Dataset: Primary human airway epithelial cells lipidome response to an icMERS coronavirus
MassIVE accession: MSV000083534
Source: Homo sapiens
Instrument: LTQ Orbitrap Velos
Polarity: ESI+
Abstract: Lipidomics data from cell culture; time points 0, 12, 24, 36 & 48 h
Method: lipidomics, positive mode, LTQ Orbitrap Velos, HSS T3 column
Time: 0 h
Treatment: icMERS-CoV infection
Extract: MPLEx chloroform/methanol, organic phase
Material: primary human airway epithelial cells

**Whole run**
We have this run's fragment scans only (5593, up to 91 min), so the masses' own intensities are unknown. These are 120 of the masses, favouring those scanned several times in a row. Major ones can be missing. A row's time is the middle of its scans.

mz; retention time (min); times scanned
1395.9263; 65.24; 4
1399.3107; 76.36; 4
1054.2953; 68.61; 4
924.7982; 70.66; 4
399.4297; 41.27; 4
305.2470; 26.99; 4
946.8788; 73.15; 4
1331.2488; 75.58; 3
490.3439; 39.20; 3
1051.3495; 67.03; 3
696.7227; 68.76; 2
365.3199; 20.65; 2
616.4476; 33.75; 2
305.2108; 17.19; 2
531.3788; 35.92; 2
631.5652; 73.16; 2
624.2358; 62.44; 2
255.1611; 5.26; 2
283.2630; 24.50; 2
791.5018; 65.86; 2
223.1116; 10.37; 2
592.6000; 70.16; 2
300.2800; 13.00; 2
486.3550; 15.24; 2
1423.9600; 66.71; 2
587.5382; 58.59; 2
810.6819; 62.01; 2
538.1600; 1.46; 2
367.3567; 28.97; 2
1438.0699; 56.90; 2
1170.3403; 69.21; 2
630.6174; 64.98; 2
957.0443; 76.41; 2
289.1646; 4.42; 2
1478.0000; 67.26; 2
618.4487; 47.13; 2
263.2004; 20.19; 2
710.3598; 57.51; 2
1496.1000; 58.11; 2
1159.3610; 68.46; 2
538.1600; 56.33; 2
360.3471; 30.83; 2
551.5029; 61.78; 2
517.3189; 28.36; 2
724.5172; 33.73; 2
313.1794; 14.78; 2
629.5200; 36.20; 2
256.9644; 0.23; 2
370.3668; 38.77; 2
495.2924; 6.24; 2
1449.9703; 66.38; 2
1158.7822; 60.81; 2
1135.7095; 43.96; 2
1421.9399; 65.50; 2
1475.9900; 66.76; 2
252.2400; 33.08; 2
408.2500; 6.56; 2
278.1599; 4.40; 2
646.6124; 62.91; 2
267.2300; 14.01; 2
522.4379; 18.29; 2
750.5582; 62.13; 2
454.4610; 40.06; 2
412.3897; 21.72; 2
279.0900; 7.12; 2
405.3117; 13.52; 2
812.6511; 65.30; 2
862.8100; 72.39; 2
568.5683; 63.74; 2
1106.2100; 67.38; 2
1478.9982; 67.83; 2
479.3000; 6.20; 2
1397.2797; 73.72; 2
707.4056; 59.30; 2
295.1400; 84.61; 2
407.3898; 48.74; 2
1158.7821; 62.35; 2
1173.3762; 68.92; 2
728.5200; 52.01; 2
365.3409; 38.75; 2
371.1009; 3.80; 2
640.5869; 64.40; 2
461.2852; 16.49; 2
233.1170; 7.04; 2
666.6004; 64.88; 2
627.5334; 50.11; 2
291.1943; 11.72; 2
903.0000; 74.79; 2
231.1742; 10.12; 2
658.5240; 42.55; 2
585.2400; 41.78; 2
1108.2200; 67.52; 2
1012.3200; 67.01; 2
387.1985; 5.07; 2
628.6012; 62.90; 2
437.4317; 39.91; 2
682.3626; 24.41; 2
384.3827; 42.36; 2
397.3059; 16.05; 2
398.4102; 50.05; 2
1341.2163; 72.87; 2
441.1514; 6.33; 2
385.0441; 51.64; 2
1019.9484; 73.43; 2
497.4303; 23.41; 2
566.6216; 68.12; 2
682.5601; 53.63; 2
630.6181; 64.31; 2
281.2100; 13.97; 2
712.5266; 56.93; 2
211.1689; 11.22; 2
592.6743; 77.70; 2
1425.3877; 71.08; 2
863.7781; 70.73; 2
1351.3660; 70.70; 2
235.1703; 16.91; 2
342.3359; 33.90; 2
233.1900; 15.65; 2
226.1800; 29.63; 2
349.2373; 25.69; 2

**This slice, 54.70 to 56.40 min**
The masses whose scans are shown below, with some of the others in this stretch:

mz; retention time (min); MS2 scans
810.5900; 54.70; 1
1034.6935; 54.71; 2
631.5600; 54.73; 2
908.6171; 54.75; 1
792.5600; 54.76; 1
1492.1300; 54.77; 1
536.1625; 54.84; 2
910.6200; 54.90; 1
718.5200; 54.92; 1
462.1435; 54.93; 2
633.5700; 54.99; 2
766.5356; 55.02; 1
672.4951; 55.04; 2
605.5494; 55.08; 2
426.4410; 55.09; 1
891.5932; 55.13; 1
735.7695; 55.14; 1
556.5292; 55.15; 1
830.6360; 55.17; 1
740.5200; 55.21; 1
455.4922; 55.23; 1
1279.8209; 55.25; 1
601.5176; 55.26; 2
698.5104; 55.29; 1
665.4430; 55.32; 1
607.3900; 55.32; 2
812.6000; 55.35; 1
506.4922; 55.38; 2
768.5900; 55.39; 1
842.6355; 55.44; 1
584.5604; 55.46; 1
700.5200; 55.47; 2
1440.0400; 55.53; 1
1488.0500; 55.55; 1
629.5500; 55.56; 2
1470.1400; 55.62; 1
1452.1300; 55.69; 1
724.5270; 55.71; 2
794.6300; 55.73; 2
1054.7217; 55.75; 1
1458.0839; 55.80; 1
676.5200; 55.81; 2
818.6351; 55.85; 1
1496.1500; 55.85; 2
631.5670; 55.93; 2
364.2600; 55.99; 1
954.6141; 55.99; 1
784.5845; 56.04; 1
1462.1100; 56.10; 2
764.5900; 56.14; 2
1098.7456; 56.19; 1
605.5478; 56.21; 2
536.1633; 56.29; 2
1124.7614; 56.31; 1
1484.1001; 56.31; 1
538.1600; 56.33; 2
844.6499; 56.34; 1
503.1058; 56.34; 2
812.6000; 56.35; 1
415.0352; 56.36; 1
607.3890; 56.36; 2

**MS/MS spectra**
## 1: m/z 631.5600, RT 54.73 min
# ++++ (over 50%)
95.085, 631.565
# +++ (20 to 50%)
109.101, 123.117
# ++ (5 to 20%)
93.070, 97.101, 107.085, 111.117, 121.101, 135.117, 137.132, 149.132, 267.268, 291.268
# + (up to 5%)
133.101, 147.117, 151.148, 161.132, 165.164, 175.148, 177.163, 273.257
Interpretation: Low-mass fragments fit 165.164 C12H21+, 161.132 C12H17+, 151.148 C11H19+, 149.132 C11H17+, 147.117 C11H15+, 137.132 C10H17+, 135.117 C10H15+, 133.101 C10H13+, 123.117 C9H15+, 121.101 C9H13+, 111.117 C8H15+, 109.101 C8H13+, 107.085 C8H11+, 97.101 C7H13+, 95.085 C7H11+, 93.070 C7H9+. Tentative formulas, best first: C36H75N2O6+ 0.37. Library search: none.

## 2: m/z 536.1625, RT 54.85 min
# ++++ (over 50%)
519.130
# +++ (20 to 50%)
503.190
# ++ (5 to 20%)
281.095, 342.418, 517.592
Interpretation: Likely siloxane background ion. A better scan would help confirm this. Confidence 0.93.

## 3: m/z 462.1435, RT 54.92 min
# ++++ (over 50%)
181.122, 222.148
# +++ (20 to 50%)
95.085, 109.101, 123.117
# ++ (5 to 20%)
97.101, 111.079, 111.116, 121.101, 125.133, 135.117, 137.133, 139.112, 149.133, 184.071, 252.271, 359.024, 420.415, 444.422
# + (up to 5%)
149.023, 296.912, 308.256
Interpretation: Low-mass fragments fit 149.133 C11H17+, 139.112 C9H15O+, 137.133 C10H17+, 135.117 C10H15+, 125.133 C9H17+, 123.117 C9H15+, 121.101 C9H13+, 111.116 C8H15+, 109.101 C8H13+, 97.101 C7H13+, 95.085 C7H11+. Formula: undetermined. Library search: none.

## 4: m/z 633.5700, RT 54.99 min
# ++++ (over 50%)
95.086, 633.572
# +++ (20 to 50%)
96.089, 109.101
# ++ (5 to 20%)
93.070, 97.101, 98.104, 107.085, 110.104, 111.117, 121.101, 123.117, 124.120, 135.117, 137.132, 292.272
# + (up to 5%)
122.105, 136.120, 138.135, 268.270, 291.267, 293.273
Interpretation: Low-mass fragments fit 137.132 C10H17+, 135.117 C10H15+, 123.117 C9H15+, 121.101 C9H13+, 111.117 C8H15+, 109.101 C8H13+, 107.085 C8H11+, 97.101 C7H13+, 95.086 C7H11+, 93.070 C7H9+. Formula: undetermined. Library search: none.

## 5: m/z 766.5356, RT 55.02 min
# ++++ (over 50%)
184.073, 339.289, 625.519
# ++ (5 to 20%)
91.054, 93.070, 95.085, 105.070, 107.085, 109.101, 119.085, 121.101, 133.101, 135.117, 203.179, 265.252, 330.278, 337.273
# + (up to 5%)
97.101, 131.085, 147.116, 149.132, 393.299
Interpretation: Ion formula C43H77NO8P+; adduct and structure open. Confidence 0.99.
Peak formulas, by exact mass: 625.519 C41H69O4+ (C2H8NO4P lost) | 393.299 C24H41O4+ | 339.289 C21H39O3+ | 337.273 C21H37O3+ | 330.278 C22H36NO+ | 265.252 C18H33O+ | 203.179 C15H23+ | 184.073 C5H15NO4P+ | 135.117 C10H15+ | 133.101 C10H13+ | 121.101 C9H13+ | 119.085 C9H11+ | 109.101 C8H13+ | 107.085 C8H11+ | 105.070 C8H9+ | 97.101 C7H13+ | 95.085 C7H11+ | 93.070 C7H9+ | 91.054 C7H7+

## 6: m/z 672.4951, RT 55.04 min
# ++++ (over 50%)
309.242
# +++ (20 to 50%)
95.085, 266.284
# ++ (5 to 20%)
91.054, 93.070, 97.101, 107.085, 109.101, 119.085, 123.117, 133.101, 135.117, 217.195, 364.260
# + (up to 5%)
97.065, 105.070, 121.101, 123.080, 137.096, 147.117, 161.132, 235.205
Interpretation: Likely formula C37H70NO7P ([M+H]+, ion C37H71NO7P+). Confidence 0.99. Class: Glycerophospholipids.
Peak formulas, by exact mass: 364.260 C18H39NO4P+ | 309.242 C19H33O3+ | 266.284 C18H36N+ | 217.195 C16H25+ | 147.117 C11H15+ | 135.117 C10H15+ | 133.101 C10H13+ | 123.117 C9H15+ | 121.101 C9H13+ | 119.085 C9H11+ | 109.101 C8H13+ | 107.085 C8H11+ | 105.070 C8H9+ | 97.101 C7H13+ | 95.085 C7H11+ | 93.070 C7H9+ | 91.054 C7H7+

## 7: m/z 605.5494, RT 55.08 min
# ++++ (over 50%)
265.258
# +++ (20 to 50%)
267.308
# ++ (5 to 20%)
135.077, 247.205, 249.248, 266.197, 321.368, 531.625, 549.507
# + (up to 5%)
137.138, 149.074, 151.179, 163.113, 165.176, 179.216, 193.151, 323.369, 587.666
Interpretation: Tentative composition C39H73O4+.

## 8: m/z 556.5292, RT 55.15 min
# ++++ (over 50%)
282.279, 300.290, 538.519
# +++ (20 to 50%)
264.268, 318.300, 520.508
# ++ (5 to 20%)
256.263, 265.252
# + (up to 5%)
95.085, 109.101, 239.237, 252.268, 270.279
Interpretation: A weak lead: Cer 34:0;O3, C34H69NO4, [M+H]+. Confidence 0.69.
Peak formulas, by exact mass: 538.519 C34H68NO3+ (H2O lost) | 520.508 C34H66NO2+ (2 H2O lost) | 318.300 C18H40NO3+ | 300.290 C18H38NO2+ | 282.279 C18H36NO+ | 265.252 C18H33O+ | 264.268 C18H34N+ | 256.263 C16H34NO+ | 252.268 C17H34N+ | 95.085 C7H11+

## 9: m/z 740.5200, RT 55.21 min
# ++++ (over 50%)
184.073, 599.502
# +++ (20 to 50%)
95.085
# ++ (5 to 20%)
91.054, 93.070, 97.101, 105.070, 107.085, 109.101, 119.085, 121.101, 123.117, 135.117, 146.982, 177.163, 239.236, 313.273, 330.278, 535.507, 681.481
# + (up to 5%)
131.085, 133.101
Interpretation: Ion formula C41H75NO8P+; adduct and structure open. Confidence 1.00. Class: Glycerophospholipids.
Peak formulas, by exact mass: 599.502 C39H67O4+ (C2H8NO4P lost) | 535.507 C35H67O3+ | 330.278 C22H36NO+ | 313.273 C19H37O3+ | 239.236 C16H31O+ | 184.073 C5H15NO4P+ | 177.163 C13H21+ | 135.117 C10H15+ | 133.101 C10H13+ | 131.085 C10H11+ | 123.117 C9H15+ | 121.101 C9H13+ | 119.085 C9H11+ | 109.101 C8H13+ | 107.085 C8H11+ | 105.070 C8H9+ | 97.101 C7H13+ | 95.085 C7H11+ | 93.070 C7H9+ | 91.054 C7H7+

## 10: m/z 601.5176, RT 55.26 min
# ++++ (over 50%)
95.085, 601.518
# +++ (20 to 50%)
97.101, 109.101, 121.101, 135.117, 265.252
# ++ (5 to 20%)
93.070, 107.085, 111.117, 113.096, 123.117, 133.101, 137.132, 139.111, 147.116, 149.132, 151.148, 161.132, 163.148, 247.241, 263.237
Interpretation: Likely formula C39H70O5 ([M+H-H2O]+, ion C39H69O4+). Confidence 0.84.
Peak formulas, by exact mass: 601.518 precursor | 265.252 C18H33O+ | 263.237 C18H31O+ | 247.241 C18H31+ | 163.148 C12H19+ | 161.132 C12H17+ | 151.148 C11H19+ | 149.132 C11H17+ | 147.116 C11H15+ | 139.111 C9H15O+ | 137.132 C10H17+ | 135.117 C10H15+ | 133.101 C10H13+ | 123.117 C9H15+ | 121.101 C9H13+ | 113.096 C7H13O+ | 111.117 C8H15+ | 109.101 C8H13+ | 107.085 C8H11+ | 97.101 C7H13+ | 95.085 C7H11+ | 93.070 C7H9+

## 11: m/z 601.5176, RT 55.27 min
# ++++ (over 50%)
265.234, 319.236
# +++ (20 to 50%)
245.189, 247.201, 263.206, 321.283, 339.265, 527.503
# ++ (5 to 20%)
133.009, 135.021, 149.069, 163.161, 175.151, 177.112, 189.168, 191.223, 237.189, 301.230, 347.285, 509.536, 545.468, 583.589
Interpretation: Tentative composition C39H69O4+. Some main peaks are unassigned, so the spectrum may be mixed.

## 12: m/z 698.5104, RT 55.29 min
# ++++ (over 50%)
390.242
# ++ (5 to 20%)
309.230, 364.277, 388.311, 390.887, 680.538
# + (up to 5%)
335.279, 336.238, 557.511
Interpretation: Tentative composition C39H73NO7P+. Confidence 0.57.
Peak formulas, by exact mass: 390.242 C19H37NO5P+ | 309.230 C18H31NO3+•

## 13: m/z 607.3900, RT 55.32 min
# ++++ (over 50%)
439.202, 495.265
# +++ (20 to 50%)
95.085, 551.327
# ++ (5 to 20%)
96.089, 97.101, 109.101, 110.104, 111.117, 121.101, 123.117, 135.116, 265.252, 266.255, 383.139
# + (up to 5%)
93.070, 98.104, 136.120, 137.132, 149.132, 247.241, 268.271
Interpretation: Likely formula C38H55O4P ([M+H]+, ion C38H56O4P+). Confidence 0.80.
Peak formulas, by exact mass: 551.327 C34H48O4P+ (C4H8 lost) | 495.265 C30H40O4P+ (C8H16 lost) | 439.202 C26H32O4P+ (C12H24 lost) | 383.139 C22H24O4P+ | 265.252 C18H33O+ | 149.132 C11H17+ | 135.116 C10H15+ | 123.117 C9H15+ | 121.101 C9H13+ | 111.117 C8H15+ | 109.101 C8H13+ | 97.101 C7H13+ | 95.085 C7H11+
Chance of each structure for C38H55O4P [M+H]+: CC(C)(C)c1ccc(OP(=O)(Oc2ccc(C(C)(C)C)cc2C(C)(C)C)Oc2ccc(C(C)(C)C)cc2C(C)(C)C)cc1 (in silico), p=15% | (2-tert-butylphenyl) bis(2,4-ditert-butylphenyl) phosphate, CC(C)(C)c1ccc(OP(=O)(Oc2ccccc2C(C)(C)C)Oc2ccc(C(C)(C)C)cc2C(C)(C)C)c(C(C)(C)C)c1, p=6% | something else, p=79%

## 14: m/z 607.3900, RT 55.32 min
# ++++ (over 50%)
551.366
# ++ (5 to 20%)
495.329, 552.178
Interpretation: Likely formula C38H55O4P ([M+H]+, ion C38H56O4P+). A better scan would help confirm this. Confidence 0.75.
Peak formulas, by exact mass: 551.366 C35H52O3P+ (C3H4O lost)
Chance of each structure for C38H55O4P [M+H]+: CC(C)(C)c1ccc(OP(=O)(Oc2ccc(C(C)(C)C)cc2C(C)(C)C)Oc2ccc(C(C)(C)C)cc2C(C)(C)C)cc1 (in silico), p=11% | (2-tert-butylphenyl) bis(2,4-ditert-butylphenyl) phosphate, CC(C)(C)c1ccc(OP(=O)(Oc2ccccc2C(C)(C)C)Oc2ccc(C(C)(C)C)cc2C(C)(C)C)c(C(C)(C)C)c1, p=5% | something else, p=84%

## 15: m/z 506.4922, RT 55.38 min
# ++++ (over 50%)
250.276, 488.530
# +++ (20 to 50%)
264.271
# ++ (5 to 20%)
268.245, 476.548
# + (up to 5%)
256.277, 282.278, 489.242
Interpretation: Ion formula C33H64NO2+; adduct and structure open. A better scan would help confirm this. Some main peaks are unassigned, so the spectrum may be mixed.

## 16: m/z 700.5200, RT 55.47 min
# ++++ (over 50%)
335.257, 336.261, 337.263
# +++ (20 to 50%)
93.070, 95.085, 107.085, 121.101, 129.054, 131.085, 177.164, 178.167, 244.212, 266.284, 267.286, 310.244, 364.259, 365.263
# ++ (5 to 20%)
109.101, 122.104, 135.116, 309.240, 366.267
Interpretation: Low-mass fragments fit 135.116 C10H15+, 131.085 C10H11+, 121.101 C9H13+, 109.101 C8H13+, 107.085 C8H11+, 95.085 C7H11+, 93.070 C7H9+. Formula: undetermined. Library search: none.

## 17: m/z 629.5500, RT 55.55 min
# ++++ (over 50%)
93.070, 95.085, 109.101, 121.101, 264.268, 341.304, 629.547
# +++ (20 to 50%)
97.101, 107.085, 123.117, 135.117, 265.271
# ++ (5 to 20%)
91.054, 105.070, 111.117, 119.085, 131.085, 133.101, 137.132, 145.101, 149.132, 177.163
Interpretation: Low-mass fragments fit 149.132 C11H17+, 145.101 C11H13+, 137.132 C10H17+, 135.117 C10H15+, 133.101 C10H13+, 131.085 C10H11+, 123.117 C9H15+, 121.101 C9H13+, 119.085 C9H11+, 111.117 C8H15+, 109.101 C8H13+, 107.085 C8H11+, 105.070 C8H9+, 97.101 C7H13+, 95.085 C7H11+, 93.070 C7H9+, 91.054 C7H7+. Formula: undetermined. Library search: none.

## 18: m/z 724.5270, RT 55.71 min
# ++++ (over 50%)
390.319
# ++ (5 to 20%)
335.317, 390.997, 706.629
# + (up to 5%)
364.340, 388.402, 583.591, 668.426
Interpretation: Ion formula C41H75NO7P+; adduct and structure open. A better scan would help confirm this.

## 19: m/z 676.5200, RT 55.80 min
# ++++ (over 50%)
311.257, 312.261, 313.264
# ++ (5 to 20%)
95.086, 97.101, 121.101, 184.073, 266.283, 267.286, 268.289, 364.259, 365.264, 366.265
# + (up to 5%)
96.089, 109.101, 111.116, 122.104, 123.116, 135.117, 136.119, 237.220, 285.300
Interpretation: Low-mass fragments fit 121.101 C9H13+, 97.101 C7H13+, 95.086 C7H11+. Formula: undetermined. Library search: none.

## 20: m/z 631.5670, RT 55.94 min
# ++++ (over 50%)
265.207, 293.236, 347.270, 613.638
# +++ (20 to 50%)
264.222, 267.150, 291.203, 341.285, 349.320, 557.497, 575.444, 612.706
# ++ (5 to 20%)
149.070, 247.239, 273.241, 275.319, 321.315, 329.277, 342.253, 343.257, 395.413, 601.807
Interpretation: Ion formula C41H75O4+; adduct and structure open. A better scan would help confirm this.

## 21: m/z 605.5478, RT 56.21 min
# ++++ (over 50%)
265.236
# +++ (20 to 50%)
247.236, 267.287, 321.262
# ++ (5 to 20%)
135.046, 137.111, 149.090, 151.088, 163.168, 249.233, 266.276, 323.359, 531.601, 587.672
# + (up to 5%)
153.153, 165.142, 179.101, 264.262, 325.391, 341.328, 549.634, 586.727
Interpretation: Ion formula C39H73O4+; adduct and structure open. A better scan would help confirm this.

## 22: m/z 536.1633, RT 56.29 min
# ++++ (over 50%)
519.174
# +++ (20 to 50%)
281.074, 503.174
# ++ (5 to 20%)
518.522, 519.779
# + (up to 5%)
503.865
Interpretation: Likely siloxane background ion. A better scan would help confirm this. Confidence 0.93.

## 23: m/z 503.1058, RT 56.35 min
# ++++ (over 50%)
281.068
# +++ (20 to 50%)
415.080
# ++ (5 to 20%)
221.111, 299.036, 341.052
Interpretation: Likely siloxane background ion. A better scan would help confirm this. Confidence 0.93.

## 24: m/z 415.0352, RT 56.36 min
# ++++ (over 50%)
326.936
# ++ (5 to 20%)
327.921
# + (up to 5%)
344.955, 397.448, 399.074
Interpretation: Likely inorganic or metal-containing ion. Confidence 0.80.

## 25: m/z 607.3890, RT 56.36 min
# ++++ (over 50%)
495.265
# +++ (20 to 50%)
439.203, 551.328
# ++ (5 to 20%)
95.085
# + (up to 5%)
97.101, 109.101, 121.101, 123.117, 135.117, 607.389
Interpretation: Likely formula C38H55O4P ([M+H]+, ion C38H56O4P+). Confidence 0.80.
Peak formulas, by exact mass: 607.389 precursor | 551.328 C34H48O4P+ (C4H8 lost) | 495.265 C30H40O4P+ (C8H16 lost) | 439.203 C26H32O4P+ (C12H24 lost) | 109.101 C8H13+ | 97.101 C7H13+ | 95.085 C7H11+
Chance of each structure for C38H55O4P [M+H]+: CC(C)(C)c1ccc(OP(=O)(Oc2ccc(C(C)(C)C)cc2C(C)(C)C)Oc2ccc(C(C)(C)C)cc2C(C)(C)C)cc1 (in silico), p=15% | (2-tert-butylphenyl) bis(2,4-ditert-butylphenyl) phosphate, CC(C)(C)c1ccc(OP(=O)(Oc2ccccc2C(C)(C)C)Oc2ccc(C(C)(C)C)cc2C(C)(C)C)c(C(C)(C)C)c1, p=6% | something else, p=79%

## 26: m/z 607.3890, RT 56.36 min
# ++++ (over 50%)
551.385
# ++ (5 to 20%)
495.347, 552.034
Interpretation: Tentative composition C38H56O4P+. A better scan would help confirm this. Some main peaks are unassigned, so the spectrum may be mixed.

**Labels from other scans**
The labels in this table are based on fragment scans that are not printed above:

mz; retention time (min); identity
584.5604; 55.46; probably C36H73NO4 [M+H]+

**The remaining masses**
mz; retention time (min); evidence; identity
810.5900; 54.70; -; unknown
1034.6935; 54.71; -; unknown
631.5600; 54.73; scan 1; unknown
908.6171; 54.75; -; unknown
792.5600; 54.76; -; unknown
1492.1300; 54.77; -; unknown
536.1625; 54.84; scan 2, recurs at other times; probably a siloxane background ion (perhaps background, or a peak's tail)
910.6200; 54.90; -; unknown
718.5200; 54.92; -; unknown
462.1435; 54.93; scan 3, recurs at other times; unknown (perhaps background, or a peak's tail)
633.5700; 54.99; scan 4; unknown
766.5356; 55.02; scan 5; C43H77NO8P+
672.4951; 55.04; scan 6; probably C37H70NO7P [M+H]+
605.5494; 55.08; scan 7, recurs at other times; tentatively C39H73O4+ (perhaps background, or a peak's tail)
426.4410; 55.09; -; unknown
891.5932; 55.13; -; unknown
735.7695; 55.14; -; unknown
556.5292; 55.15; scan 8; tentatively Cer 34:0;O3, C34H69NO4 [M+H]+
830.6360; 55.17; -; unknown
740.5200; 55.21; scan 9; C41H75NO8P+
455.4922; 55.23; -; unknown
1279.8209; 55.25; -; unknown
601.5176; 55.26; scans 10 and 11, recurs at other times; probably C39H70O5 [M+H-H2O]+ (perhaps background, or a peak's tail)
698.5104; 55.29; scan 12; tentatively C39H73NO7P+
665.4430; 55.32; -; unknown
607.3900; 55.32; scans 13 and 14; probably C38H55O4P [M+H]+
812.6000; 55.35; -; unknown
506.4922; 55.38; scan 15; probably C33H64NO2+ (the spectrum may be mixed)
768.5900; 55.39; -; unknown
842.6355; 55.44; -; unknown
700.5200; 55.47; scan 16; unknown
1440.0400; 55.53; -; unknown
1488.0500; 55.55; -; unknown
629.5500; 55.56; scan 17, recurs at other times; unknown (perhaps background, or a peak's tail)
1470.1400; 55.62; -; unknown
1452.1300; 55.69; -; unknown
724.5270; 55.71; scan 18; probably C41H75NO7P+
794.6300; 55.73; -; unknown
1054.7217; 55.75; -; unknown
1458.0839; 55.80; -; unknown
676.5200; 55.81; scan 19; unknown
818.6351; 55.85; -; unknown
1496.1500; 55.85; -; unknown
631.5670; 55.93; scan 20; probably C41H75O4+
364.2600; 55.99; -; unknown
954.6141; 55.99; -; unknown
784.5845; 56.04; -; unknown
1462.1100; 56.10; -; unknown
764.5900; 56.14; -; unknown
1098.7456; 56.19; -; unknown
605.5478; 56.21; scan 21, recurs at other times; probably C39H73O4+ (perhaps background, or a peak's tail)
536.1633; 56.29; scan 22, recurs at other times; probably a siloxane background ion (perhaps background, or a peak's tail)
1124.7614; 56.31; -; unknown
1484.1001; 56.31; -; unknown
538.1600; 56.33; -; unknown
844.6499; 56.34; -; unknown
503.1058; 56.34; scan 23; probably a siloxane background ion
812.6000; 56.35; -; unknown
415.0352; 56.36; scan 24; probably an inorganic or metal-containing ion
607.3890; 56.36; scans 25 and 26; probably C38H55O4P [M+H]+